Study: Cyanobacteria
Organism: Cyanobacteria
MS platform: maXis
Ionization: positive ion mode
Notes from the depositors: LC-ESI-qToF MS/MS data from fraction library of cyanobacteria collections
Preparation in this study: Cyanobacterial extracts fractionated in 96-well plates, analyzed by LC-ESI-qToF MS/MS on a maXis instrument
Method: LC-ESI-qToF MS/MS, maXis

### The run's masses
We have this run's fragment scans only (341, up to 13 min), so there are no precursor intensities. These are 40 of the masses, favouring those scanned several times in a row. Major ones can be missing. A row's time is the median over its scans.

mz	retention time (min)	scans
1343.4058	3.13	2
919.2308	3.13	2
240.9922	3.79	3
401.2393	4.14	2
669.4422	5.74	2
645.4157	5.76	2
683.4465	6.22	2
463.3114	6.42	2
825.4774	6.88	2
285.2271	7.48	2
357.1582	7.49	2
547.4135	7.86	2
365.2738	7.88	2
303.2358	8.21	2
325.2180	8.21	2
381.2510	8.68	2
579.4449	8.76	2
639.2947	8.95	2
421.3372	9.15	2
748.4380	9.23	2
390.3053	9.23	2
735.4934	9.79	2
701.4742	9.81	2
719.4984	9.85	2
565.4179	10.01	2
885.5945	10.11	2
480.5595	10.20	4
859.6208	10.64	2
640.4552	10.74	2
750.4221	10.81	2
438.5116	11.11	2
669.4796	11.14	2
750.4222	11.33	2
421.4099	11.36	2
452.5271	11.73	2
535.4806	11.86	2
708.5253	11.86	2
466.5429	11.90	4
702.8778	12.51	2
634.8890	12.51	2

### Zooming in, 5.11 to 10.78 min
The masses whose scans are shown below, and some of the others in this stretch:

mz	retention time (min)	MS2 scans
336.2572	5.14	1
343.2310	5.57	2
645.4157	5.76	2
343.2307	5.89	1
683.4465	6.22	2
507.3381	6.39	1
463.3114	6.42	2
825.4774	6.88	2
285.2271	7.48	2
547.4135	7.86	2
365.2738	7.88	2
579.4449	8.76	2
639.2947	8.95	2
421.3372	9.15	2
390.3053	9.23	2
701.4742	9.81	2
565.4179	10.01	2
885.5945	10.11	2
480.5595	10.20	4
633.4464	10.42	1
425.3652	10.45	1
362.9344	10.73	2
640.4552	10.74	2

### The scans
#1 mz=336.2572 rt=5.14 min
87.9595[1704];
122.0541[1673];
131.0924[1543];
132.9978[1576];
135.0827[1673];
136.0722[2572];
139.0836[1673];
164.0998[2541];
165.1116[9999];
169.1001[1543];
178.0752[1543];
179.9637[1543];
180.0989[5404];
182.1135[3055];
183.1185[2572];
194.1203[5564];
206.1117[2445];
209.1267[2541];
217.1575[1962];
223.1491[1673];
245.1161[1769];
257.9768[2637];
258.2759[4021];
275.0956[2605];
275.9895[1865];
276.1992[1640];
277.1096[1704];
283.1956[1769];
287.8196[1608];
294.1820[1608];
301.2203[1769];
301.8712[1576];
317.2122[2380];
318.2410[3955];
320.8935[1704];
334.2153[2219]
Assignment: Best ion formula, uncertain: C20H34NO3+. This scan alone may not settle the call. Some main peaks are unassigned, so the spectrum may be mixed.

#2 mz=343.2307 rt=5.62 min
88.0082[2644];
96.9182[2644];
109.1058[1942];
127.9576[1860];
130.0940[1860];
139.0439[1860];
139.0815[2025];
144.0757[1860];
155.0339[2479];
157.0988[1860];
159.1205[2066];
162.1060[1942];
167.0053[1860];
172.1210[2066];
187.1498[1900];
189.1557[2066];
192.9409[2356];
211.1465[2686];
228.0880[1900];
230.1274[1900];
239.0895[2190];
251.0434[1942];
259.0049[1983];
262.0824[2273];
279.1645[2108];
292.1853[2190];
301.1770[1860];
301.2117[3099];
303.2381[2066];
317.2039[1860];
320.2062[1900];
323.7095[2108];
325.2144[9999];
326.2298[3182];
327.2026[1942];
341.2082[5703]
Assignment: Best ion formula, uncertain: C22H31O3+. This scan alone may not settle the call.

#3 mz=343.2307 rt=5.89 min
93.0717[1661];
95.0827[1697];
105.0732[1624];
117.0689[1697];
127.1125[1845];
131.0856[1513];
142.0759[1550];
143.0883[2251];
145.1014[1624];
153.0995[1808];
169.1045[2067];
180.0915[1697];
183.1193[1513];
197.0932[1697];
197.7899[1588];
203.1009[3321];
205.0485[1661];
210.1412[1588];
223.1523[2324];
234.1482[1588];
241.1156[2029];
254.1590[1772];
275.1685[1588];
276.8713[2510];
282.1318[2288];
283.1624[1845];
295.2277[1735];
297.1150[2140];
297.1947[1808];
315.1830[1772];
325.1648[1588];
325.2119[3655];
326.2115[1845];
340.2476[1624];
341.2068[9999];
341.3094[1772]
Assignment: Best ion formula, uncertain: C22H31O3+. This scan alone may not settle the call.

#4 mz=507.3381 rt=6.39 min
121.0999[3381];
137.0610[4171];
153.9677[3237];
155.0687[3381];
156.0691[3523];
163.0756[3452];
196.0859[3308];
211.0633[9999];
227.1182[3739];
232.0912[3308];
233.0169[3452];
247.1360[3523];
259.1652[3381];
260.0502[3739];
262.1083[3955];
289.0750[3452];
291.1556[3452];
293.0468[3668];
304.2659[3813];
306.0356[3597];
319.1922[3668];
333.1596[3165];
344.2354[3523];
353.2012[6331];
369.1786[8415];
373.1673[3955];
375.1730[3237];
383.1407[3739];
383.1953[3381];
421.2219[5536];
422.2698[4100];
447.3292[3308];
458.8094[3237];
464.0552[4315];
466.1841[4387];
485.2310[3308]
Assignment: Best ion formula, uncertain: C29H47O7+. This scan alone may not settle the call.

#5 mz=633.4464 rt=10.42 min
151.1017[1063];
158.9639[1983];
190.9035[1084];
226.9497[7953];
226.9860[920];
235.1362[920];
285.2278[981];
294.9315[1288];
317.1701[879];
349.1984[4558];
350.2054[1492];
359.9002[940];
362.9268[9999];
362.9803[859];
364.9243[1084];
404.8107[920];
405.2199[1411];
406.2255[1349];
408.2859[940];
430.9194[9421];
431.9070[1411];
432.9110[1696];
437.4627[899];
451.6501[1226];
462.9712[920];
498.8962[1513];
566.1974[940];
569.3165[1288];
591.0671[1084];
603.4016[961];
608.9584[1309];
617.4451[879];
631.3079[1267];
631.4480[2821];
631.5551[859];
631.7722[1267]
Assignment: Best ion formula, uncertain: C39H62NaO5+. This ion alone may not settle the call.

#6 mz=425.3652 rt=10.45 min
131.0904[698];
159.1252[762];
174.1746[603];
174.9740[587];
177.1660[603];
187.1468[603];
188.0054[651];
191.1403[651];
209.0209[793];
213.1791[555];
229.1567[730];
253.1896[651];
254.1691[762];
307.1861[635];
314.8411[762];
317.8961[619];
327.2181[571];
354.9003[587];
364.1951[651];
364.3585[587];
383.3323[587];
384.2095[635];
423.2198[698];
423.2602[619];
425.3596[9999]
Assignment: Best ion formula, uncertain: C24H50NaO4+. This ion alone may not settle the call.

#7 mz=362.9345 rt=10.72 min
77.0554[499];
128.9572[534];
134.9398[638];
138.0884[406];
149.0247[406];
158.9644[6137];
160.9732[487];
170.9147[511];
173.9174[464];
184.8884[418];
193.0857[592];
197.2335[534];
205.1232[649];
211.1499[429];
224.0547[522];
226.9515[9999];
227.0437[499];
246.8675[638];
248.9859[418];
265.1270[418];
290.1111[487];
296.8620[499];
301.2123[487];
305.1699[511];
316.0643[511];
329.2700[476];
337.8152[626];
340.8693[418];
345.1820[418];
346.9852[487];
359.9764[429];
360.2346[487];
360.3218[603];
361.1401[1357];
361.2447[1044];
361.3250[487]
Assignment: Likely inorganic or metal-containing ion. This scan alone may not settle the call.

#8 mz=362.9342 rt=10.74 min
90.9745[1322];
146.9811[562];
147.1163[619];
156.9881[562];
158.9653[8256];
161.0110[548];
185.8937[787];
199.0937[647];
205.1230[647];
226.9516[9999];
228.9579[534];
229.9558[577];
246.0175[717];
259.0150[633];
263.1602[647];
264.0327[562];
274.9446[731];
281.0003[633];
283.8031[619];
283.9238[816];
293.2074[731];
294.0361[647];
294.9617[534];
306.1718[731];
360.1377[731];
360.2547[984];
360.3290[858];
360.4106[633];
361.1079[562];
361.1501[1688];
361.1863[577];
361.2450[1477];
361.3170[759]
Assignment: Likely inorganic or metal-containing ion. This scan alone may not settle the call.

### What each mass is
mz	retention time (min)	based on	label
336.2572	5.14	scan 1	tentatively C20H34NO3+ (the spectrum may be mixed)
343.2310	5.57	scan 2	tentatively C22H31O3+
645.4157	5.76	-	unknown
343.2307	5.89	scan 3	tentatively C22H31O3+
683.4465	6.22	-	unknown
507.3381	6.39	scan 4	tentatively C29H47O7+, in a PEG-type series, so probably a contaminant
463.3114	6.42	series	probably an ethoxylated polymer, one of a series 44.026 Da apart in neutral mass
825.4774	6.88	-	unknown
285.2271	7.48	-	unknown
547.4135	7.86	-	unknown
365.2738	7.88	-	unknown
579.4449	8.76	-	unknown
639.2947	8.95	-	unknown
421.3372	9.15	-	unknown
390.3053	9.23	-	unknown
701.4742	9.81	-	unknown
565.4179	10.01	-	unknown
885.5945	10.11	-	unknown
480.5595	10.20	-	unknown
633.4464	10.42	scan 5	tentatively C39H62NaO5+
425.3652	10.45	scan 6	tentatively C24H50NaO4+
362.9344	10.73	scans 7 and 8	probably an inorganic or metal-containing ion
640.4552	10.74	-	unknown